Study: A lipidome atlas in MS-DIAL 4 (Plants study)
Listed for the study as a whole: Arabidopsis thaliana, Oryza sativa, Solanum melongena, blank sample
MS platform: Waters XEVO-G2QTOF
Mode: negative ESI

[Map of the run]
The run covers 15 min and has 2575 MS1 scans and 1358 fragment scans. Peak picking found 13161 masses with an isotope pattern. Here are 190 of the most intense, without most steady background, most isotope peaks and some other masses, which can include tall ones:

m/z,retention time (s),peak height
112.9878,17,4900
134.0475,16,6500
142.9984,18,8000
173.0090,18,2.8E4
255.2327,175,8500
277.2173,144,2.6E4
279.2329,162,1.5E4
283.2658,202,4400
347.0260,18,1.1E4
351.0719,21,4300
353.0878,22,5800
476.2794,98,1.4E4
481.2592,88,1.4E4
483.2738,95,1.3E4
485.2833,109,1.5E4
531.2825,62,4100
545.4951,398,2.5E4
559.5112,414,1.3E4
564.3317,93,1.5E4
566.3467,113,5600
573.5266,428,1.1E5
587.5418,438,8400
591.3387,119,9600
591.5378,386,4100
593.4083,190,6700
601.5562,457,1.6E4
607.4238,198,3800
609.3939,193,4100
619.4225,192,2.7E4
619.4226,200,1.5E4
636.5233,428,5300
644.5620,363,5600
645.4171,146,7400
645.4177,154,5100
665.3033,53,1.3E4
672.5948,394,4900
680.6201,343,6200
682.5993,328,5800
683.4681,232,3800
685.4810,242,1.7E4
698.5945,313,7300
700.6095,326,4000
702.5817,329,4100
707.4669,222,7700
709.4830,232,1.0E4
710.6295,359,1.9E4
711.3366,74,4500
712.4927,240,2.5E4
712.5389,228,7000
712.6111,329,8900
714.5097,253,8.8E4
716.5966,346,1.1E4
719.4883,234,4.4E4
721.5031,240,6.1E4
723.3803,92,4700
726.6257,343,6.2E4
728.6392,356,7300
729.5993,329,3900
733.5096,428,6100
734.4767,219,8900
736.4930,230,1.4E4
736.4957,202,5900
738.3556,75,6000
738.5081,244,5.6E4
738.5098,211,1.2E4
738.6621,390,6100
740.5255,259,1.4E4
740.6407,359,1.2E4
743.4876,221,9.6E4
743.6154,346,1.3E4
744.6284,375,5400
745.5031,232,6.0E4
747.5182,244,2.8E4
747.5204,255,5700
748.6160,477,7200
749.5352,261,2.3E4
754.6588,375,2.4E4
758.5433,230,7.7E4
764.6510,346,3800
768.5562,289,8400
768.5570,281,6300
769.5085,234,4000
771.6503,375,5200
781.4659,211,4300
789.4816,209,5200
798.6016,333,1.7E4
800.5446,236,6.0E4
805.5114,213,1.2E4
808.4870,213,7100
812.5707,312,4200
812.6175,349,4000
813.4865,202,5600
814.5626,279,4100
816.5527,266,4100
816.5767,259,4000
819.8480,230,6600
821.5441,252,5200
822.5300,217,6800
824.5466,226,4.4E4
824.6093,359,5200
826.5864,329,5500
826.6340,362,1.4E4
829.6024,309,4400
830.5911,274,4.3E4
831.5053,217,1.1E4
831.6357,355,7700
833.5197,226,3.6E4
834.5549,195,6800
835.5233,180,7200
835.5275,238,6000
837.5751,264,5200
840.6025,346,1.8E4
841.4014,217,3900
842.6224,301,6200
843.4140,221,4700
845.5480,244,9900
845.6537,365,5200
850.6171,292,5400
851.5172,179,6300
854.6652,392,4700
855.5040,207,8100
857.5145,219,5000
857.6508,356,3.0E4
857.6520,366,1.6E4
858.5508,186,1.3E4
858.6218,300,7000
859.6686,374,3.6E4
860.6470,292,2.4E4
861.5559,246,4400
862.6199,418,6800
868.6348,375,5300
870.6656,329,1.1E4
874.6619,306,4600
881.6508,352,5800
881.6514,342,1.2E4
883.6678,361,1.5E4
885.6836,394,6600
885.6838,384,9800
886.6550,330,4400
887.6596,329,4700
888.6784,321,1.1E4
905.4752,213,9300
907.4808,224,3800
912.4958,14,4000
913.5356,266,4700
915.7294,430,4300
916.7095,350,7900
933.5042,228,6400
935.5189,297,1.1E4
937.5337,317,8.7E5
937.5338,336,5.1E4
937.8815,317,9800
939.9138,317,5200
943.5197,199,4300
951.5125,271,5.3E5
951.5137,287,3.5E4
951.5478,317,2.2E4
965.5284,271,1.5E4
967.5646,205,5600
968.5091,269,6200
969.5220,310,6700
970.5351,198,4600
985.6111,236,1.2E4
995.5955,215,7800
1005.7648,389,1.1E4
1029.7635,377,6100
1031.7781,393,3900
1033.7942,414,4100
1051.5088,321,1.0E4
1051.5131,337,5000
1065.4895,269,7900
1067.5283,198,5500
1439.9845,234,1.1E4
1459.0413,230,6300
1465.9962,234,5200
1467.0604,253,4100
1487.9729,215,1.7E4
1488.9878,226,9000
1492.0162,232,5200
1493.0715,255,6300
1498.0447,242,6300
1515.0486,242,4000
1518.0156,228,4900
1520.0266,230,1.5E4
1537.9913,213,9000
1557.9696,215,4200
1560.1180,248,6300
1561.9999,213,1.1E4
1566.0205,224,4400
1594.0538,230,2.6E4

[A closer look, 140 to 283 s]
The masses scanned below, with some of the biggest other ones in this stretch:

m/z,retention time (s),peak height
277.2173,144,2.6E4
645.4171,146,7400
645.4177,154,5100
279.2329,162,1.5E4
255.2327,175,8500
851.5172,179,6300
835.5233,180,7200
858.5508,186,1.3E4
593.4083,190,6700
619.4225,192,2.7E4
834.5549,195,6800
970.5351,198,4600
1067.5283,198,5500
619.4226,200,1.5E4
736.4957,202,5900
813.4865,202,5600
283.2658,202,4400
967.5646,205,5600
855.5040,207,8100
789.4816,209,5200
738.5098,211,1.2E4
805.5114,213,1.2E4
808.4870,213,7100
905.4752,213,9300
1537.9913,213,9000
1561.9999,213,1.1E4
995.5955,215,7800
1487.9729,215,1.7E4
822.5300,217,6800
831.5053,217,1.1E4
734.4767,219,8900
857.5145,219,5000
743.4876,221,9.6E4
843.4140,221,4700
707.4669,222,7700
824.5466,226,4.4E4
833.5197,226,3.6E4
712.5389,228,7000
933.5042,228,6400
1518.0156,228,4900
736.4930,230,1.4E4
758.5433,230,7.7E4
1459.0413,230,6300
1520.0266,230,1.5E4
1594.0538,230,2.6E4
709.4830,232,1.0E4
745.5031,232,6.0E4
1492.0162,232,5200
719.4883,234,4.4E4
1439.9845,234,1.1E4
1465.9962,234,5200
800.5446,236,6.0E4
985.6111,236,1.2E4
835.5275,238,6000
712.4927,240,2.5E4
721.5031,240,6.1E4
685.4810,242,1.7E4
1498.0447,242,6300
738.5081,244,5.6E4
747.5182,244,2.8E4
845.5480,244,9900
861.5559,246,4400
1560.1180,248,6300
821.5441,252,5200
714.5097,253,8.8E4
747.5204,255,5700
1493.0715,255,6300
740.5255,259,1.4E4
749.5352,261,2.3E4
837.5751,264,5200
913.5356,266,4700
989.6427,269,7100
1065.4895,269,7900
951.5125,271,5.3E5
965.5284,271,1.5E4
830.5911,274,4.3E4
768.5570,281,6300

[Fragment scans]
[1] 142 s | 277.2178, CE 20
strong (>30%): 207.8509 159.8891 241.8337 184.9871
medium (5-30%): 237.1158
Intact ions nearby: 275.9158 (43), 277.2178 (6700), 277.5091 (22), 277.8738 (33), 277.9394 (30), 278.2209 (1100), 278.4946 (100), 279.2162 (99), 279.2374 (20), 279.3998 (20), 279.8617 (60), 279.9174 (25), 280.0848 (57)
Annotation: Tentative composition C18H29O2-. Much of the strong signal is not assigned to this ion.

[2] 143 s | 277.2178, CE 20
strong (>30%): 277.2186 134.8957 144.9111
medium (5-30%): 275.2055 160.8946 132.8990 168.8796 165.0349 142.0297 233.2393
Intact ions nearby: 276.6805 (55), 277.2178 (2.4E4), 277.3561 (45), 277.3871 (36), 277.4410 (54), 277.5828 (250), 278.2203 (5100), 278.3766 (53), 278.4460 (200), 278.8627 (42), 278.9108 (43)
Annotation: The ion is C18H29O2-. A better scan would help confirm this. Much of the strong signal is not assigned to this ion.

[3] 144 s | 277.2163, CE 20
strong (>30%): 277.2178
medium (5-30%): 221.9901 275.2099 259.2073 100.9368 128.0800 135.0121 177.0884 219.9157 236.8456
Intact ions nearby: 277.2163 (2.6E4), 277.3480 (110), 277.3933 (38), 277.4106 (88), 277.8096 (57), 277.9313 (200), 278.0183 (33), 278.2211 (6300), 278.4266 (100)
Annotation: The ion is C18H29O2-. A better scan would help confirm this.

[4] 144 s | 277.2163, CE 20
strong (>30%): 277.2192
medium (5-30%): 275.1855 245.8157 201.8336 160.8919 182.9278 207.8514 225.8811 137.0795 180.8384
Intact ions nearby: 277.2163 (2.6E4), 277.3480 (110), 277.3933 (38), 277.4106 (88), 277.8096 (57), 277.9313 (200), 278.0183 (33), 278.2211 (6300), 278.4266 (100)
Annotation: The ion is C18H29O2-. A better scan would help confirm this. Much of the strong signal is not assigned to this ion.

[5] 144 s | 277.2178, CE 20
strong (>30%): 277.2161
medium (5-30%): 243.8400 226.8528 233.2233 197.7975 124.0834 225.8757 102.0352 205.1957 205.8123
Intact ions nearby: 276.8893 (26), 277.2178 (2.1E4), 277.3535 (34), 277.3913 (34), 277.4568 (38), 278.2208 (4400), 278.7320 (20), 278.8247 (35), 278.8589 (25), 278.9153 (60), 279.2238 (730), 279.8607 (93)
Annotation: Tentative composition C18H29O2-. A better scan would help confirm this.

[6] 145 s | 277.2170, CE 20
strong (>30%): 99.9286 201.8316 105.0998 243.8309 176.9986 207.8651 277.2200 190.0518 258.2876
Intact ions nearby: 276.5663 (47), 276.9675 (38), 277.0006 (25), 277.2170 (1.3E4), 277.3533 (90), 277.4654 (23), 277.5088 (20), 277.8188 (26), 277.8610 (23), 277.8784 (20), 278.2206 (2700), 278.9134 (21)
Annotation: Tentative composition C18H29O2-. A better scan would help confirm this. Much of the strong signal is not assigned to this ion.

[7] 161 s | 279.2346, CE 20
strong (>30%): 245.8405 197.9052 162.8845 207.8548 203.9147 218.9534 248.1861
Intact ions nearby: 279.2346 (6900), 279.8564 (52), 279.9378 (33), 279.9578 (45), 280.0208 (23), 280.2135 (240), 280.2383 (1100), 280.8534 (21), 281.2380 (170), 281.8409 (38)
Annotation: The ion is C18H31O2-. A better scan would help confirm this.

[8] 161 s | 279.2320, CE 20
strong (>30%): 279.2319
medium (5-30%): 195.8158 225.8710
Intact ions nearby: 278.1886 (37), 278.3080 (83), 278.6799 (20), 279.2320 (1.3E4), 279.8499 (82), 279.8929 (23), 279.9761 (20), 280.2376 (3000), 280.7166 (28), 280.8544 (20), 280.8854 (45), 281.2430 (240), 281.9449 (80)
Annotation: Tentative composition C18H31O2-. A better scan would help confirm this.

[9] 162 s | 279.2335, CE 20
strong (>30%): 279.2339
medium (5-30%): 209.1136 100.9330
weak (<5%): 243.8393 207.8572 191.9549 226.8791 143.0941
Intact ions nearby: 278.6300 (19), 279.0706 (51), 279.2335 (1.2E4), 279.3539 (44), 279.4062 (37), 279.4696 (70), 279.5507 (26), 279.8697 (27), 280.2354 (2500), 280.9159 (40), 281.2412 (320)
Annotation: Tentative composition C18H31O2-.

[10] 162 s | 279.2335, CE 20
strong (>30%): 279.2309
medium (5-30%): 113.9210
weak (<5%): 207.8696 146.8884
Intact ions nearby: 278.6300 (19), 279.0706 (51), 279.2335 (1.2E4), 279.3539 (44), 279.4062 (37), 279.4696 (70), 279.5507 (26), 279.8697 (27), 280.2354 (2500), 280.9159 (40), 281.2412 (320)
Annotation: Tentative composition C18H31O2-.

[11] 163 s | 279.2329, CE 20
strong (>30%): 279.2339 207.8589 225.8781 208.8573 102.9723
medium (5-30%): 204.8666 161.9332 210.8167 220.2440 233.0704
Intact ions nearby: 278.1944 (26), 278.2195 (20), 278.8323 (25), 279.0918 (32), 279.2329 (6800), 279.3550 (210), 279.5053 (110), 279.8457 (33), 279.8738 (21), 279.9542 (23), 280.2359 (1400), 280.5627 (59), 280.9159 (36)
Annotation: Tentative composition C18H31O2-. Much of the strong signal is not assigned to this ion.

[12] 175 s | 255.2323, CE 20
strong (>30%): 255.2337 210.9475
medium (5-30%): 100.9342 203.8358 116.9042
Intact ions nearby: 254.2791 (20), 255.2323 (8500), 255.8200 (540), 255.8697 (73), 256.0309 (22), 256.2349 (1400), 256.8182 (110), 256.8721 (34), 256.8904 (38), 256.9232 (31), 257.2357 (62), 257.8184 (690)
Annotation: Tentative composition C16H31O2-.

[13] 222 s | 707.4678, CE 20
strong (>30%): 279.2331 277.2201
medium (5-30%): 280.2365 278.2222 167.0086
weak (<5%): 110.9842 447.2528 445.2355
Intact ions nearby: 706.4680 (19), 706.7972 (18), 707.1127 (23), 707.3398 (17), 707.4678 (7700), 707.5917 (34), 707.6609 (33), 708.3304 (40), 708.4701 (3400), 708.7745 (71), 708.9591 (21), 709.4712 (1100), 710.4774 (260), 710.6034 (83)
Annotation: The ion is C40H68O8P-. A better scan would help confirm this.

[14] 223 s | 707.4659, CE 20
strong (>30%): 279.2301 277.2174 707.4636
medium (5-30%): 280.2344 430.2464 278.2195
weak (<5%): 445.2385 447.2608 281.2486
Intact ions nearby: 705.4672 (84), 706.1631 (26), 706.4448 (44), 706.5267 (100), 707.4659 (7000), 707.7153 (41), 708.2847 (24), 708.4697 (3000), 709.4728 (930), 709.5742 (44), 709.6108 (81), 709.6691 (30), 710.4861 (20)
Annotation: The ion is C40H68O8P-. A better scan would help confirm this.

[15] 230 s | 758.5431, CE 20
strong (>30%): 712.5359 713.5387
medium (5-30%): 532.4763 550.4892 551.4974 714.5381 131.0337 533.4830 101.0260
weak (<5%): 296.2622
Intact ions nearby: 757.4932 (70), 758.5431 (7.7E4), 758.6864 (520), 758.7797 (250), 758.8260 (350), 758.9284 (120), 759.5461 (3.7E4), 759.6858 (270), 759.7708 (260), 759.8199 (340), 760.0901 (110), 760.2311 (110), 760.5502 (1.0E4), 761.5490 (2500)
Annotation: The ion is C41H76NO11-. A better scan would help confirm this.
Peak assignments:
- 532.4763 C34H62NO3-
- 712.5359 C40H74NO9- loss of CH2O2

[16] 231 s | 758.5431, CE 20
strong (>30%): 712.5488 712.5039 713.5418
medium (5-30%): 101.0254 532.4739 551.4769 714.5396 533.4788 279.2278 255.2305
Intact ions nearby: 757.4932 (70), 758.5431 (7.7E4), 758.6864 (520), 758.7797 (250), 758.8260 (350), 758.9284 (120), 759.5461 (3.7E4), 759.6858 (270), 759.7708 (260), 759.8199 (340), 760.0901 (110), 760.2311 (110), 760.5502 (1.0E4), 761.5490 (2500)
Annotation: Tentative composition C41H76NO11-. Likely class: Sphingolipids.
Peak assignments:
- 101.0254 C4H5O3-
- 532.4739 C34H62NO3-
- 533.4788 C31H65O6-
- 712.5039 C39H70NO10- loss of C2H6O
- 713.5418 C40H75NO9-•

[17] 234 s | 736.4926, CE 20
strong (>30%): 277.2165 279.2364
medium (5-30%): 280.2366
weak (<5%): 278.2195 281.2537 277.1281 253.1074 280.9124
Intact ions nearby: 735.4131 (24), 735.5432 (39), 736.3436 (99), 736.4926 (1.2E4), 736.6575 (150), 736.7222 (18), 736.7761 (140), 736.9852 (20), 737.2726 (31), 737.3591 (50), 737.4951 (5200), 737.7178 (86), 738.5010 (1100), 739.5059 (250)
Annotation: C41H71NO8P-; most likely C41H72NO8P as [M-H]-. No structure assigned. Likely class: Glycerophospholipids. A better scan would help confirm this.
Peak assignments:
- 277.2165 C18H29O2-

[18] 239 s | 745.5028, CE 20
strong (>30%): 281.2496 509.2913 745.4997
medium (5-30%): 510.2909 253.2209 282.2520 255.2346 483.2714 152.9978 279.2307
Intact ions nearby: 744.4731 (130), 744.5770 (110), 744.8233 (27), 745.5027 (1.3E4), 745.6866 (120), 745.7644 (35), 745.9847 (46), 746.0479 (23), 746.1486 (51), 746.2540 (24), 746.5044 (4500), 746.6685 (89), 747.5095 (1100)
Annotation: C40H74O10P-; most likely C40H75O10P as [M-H]-. No structure assigned. Likely class: Glycerophospholipids. A better scan would help confirm this.
Peak assignments:
- 281.2496 C18H33O2-
- 483.2714 C22H44O9P-
- 509.2913 C24H46O9P-
- 745.4997 C40H74O10P- (precursor)

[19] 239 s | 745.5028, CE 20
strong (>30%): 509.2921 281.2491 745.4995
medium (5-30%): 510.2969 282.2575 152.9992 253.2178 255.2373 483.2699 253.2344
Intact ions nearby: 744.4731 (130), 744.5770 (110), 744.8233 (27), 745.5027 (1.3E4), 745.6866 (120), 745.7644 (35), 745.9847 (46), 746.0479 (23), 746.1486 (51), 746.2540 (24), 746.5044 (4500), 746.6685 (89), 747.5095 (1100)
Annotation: The ion is C40H74O10P-. Likely class: Glycerophospholipids.
Peak assignments:
- 253.2178 C16H29O2-
- 281.2491 C18H33O2-
- 483.2699 C22H44O9P-
- 745.4995 C40H74O10P- (precursor)

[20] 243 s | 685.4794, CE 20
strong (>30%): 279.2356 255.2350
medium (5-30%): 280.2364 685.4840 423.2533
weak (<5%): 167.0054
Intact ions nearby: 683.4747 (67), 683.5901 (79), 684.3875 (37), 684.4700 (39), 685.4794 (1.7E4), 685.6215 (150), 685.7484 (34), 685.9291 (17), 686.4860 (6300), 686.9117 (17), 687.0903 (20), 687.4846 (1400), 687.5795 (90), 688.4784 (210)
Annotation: The ion is C38H70O8P-. A better scan would help confirm this.

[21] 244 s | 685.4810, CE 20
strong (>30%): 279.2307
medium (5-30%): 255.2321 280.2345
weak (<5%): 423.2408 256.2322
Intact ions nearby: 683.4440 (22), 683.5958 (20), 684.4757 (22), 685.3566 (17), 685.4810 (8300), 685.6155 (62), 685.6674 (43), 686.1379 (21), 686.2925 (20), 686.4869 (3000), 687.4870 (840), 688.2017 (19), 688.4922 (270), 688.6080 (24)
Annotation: The ion is C38H70O8P-. A better scan would help confirm this.

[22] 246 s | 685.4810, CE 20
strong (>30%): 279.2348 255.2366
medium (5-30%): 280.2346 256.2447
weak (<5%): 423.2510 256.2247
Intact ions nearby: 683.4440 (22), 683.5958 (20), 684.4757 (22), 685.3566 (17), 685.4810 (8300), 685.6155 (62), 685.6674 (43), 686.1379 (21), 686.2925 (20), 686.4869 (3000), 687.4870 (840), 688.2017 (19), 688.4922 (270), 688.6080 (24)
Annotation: The ion is C38H70O8P-. A better scan would help confirm this.

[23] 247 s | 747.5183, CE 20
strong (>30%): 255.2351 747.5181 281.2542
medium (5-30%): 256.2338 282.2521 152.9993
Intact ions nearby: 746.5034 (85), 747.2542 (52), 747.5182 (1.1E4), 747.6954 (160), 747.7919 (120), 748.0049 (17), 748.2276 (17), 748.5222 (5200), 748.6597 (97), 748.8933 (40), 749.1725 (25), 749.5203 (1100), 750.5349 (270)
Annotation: The ion is C40H76O10P-. A better scan would help confirm this.

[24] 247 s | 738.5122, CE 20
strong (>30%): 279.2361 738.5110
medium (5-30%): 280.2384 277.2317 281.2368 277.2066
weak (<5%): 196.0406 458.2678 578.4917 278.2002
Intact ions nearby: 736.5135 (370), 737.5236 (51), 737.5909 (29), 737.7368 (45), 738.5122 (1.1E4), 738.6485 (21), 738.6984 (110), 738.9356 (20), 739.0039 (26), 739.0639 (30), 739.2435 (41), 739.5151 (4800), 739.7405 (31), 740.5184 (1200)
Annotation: Tentative composition C41H73NO8P-. A better scan would help confirm this. Much of the strong signal is not assigned to this ion.

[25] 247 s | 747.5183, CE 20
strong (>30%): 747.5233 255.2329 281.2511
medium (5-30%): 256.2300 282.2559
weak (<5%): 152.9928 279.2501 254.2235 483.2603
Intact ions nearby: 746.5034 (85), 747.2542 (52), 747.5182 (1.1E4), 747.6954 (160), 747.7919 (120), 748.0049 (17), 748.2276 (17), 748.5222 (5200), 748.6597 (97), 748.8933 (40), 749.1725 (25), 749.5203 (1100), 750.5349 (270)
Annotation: C40H76O10P-; most likely C40H77O10P as [M-H]-. No structure assigned. Likely class: Glycerophospholipids. A better scan would help confirm this.
Peak assignments:
- 255.2329 C16H31O2-
- 747.5233 C40H76O10P- (precursor)

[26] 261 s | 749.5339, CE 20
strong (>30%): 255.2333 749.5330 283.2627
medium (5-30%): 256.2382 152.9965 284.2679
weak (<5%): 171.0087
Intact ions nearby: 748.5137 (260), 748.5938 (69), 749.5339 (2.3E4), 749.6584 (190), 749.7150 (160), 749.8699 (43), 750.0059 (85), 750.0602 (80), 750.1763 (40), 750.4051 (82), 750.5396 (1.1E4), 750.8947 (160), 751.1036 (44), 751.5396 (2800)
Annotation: PG 16:0_18:0, C40H79O10P, [M-H]-; phosphatidylglycerol (or its isomer BMP) by its class-specific fragments. Branching and the place of the chain on the backbone are not determined.
Peak assignments:
- 152.9965 C3H6O5P-
- 255.2333 C16H31O2-
- 283.2627 C18H35O2-
- 749.5330 C40H78O10P- (precursor)

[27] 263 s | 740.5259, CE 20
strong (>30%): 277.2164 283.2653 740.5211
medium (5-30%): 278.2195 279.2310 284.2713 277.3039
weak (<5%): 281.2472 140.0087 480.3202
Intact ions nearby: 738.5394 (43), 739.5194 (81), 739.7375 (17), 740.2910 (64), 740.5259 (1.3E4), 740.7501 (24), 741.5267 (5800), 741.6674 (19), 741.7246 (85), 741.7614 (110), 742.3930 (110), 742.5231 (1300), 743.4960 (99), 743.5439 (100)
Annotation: Tentatively the lipid PE 36:3 (C41H76NO8P, [M-H]-).
Peak assignments:
- 277.2164 C18H29O2-
- 283.2653 C18H35O2-
- 740.5211 C41H75NO8P- (precursor)

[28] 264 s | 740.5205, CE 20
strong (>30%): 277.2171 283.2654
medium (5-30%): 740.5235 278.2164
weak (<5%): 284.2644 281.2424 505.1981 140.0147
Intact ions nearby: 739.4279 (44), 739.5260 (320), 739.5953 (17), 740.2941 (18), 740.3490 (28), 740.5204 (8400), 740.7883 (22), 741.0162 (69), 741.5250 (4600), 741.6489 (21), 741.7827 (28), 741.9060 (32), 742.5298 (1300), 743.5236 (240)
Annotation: Tentatively the lipid PE 36:3 (C41H76NO8P, [M-H]-).
Peak assignments:
- 277.2171 C18H29O2-
- 283.2654 C18H35O2-
- 740.5235 C41H75NO8P- (precursor)

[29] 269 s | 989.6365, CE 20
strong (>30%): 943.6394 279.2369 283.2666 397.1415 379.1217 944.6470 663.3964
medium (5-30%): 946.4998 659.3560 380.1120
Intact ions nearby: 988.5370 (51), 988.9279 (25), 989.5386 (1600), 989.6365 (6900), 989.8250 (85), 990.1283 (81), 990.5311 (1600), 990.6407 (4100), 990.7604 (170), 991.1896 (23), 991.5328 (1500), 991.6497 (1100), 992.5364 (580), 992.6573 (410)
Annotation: Tentative composition C52H94O15P-.

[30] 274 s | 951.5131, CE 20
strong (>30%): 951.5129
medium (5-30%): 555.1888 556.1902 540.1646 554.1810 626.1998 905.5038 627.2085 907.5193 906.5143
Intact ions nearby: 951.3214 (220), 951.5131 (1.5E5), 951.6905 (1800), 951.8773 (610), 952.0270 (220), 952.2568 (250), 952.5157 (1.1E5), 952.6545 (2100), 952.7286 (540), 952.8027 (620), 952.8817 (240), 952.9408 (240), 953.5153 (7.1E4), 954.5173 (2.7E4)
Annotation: Neutral losses: CO2 to 907.5193, CH2O2 to 905.5038. No confident formula. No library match.

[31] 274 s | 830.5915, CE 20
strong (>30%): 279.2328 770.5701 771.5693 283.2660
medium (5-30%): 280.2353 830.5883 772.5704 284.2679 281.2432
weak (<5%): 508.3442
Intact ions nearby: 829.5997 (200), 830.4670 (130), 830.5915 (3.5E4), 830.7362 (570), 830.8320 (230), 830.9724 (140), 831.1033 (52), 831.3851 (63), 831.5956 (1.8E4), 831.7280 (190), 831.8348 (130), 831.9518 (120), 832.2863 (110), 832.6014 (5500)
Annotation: [M+HCOO]- of PC 18:0_18:2, C44H84NO8P (rule-based lipid annotation). Chain lengths come from the fragments; sn-positions and double-bond positions are open.
Peak assignments:
- 279.2328 C18H31O2-
- 283.2660 C18H35O2-
- 770.5701 C43H81NO8P- loss of C2H4O2
- 830.5883 C45H85NO10P- (precursor)

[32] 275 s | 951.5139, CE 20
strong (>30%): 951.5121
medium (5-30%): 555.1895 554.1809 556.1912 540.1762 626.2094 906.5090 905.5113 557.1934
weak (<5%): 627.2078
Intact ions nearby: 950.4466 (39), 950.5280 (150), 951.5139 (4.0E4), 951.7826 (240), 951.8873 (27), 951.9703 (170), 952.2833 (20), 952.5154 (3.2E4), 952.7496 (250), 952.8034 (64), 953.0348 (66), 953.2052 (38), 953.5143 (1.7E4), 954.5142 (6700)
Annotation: Neutral losses: CH2O2 to 905.5113. No confident formula. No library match.

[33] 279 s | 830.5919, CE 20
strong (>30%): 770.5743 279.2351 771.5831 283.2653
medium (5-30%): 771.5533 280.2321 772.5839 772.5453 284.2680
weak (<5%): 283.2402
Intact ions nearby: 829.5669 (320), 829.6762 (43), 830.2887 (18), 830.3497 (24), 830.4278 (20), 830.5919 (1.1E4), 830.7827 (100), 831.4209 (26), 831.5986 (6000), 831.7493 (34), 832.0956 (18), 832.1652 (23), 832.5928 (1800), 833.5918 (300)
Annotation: [M+HCOO]- of PC 18:0_18:2, C44H84NO8P (rule-based lipid annotation). Double-bond positions are not determined.
Peak assignments:
- 283.2653 C18H35O2-
- 770.5743 C43H81NO8P- loss of C2H4O2
- 771.5533 C43H80O9P- loss of C2H5NO
- 772.5453 C42H79NO9P- loss of C3H6O

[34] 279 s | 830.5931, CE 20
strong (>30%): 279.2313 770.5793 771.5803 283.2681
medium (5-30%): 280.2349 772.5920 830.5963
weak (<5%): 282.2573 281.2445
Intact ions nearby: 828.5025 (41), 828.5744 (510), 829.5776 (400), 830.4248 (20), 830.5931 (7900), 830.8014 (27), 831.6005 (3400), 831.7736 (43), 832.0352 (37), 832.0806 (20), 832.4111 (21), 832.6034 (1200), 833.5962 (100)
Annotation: C45H85NO10P-; most likely C44H84NO8P as [M+HCOO]-. No structure assigned. Likely class: Glycerophospholipids.
Peak assignments:
- 279.2313 C18H31O2-
- 771.5803 C43H82NO8P-•
- 830.5963 C45H85NO10P- (precursor)

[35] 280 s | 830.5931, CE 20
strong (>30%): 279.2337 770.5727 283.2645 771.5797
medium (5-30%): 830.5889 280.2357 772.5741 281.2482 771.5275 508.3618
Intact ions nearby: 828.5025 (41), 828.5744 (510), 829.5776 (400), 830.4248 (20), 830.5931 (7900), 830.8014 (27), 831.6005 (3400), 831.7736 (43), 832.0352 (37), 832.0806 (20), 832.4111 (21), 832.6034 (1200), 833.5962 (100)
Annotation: The fragments point to phosphatidylcholine: PC 18:0_18:2, C44H84NO8P, [M+HCOO]-.
Peak assignments:
- 279.2337 C18H31O2-
- 281.2482 C18H33O2-
- 283.2645 C18H35O2-
- 770.5727 C43H81NO8P- loss of C2H4O2
- 771.5797 C43H82NO8P-•
- 830.5889 C45H85NO10P- (precursor)

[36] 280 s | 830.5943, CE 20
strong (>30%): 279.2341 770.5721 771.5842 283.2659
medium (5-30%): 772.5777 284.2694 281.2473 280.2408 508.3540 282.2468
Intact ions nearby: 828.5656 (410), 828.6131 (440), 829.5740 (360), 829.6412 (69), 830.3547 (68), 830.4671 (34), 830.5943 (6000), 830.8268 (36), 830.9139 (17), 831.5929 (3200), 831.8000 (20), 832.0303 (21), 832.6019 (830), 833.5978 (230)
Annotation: [M+HCOO]- of PC 36:2, C44H84NO8P (rule-based lipid annotation).
Peak assignments:
- 279.2341 C18H31O2-
- 281.2473 C18H33O2-
- 283.2659 C18H35O2-
- 508.3540 C29H51NO4P-
- 770.5721 C43H81NO8P- loss of C2H4O2

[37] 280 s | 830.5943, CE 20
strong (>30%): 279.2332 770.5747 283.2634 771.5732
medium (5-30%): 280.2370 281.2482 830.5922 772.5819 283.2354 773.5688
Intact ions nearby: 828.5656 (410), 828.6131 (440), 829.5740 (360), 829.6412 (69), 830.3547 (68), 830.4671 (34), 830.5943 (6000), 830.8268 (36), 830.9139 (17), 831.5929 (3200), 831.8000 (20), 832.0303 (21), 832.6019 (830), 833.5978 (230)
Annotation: Fragments are those of a phosphatidylcholine. Mass fits PC 36:2, C44H84NO8P, as [M+HCOO]-. Sum composition; the individual chains are not resolved.
Peak assignments:
- 279.2332 C18H31O2-
- 281.2482 C18H33O2-
- 283.2634 C18H35O2-
- 771.5732 C43H82NO8P-•
- 772.5819 C43H83NO8P- loss of C2H2O2
- 773.5688 C43H82O9P- loss of C2H3NO
- 830.5922 C45H85NO10P- (precursor)

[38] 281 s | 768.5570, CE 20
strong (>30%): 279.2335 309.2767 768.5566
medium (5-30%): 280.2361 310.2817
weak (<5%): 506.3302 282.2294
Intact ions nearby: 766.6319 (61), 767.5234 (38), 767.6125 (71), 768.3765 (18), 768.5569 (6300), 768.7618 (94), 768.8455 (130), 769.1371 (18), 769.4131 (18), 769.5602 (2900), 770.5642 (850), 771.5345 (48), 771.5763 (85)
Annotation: C43H79NO8P-; most likely C43H80NO8P as [M-H]-. No structure assigned. Likely class: Glycerophospholipids. A better scan would help confirm this.
Peak assignments:
- 279.2335 C18H31O2-
- 768.5566 C43H79NO8P- (precursor)

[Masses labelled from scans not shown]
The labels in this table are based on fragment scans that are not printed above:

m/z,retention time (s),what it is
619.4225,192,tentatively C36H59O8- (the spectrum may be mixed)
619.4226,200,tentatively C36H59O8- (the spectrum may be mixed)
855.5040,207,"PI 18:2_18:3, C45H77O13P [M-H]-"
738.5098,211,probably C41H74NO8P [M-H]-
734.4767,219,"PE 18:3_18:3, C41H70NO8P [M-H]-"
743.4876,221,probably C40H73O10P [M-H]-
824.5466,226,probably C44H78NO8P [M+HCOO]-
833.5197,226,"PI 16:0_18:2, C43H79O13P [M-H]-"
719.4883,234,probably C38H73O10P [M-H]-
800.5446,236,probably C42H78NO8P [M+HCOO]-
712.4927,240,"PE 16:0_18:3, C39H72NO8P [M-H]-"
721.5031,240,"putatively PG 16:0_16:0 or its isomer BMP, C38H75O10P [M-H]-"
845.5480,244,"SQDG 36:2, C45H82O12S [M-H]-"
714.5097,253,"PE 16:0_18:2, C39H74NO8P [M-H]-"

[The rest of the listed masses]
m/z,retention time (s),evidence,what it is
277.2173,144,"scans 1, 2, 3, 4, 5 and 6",tentatively C18H29O2- (the spectrum may be mixed)
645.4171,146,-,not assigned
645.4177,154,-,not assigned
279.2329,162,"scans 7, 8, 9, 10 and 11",probably C18H31O2-
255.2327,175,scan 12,tentatively C16H31O2-
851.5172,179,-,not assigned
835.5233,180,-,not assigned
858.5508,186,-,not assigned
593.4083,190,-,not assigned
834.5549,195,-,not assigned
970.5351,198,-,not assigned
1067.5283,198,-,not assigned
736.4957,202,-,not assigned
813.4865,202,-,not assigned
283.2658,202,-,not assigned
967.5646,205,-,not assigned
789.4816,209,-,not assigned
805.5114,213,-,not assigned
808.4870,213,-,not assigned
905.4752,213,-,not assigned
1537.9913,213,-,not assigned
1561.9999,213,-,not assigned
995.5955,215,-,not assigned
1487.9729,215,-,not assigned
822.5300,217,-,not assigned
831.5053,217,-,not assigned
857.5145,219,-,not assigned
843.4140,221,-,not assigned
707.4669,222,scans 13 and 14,probably C40H68O8P-
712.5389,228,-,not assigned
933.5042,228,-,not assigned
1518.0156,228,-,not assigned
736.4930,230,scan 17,probably C41H72NO8P [M-H]-
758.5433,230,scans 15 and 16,probably C41H76NO11-
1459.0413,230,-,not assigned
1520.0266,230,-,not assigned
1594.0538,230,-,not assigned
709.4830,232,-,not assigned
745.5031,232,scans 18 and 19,probably C40H75O10P [M-H]-
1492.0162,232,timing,probably [2M-H]- of the molecule that gives 745.5031 (C40H75O10P)
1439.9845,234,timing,probably [2M-H]- of the molecule that gives 719.4883 (C38H73O10P)
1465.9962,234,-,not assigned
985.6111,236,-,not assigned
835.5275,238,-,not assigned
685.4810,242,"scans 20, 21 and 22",probably C38H70O8P-
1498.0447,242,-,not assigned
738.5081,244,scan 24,tentatively C41H73NO8P- (the spectrum may be mixed)
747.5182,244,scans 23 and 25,probably C40H77O10P [M-H]-
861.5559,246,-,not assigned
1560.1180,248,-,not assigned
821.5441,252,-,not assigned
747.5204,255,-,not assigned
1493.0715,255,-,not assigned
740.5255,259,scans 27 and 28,"tentatively PE 36:3, C41H76NO8P [M-H]-"
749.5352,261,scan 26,"PG 16:0_18:0 or its isomer BMP, C40H79O10P [M-H]-"
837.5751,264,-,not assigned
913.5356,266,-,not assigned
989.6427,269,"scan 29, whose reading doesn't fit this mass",not assigned
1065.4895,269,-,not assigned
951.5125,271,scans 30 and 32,not assigned
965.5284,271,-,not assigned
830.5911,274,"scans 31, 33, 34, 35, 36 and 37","PC 18:0_18:2, C44H84NO8P [M+HCOO]-"
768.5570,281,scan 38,probably C43H80NO8P [M-H]-

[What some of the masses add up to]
- At 232 s, 2 masses probably come from one molecule, C40H75O10P: 745.5031 [M-H]- and 1492.0162 [2M-H]-.
- At 234 s, 2 masses probably come from one molecule, C38H73O10P: 719.4883 [M-H]- and 1439.9845 [2M-H]-.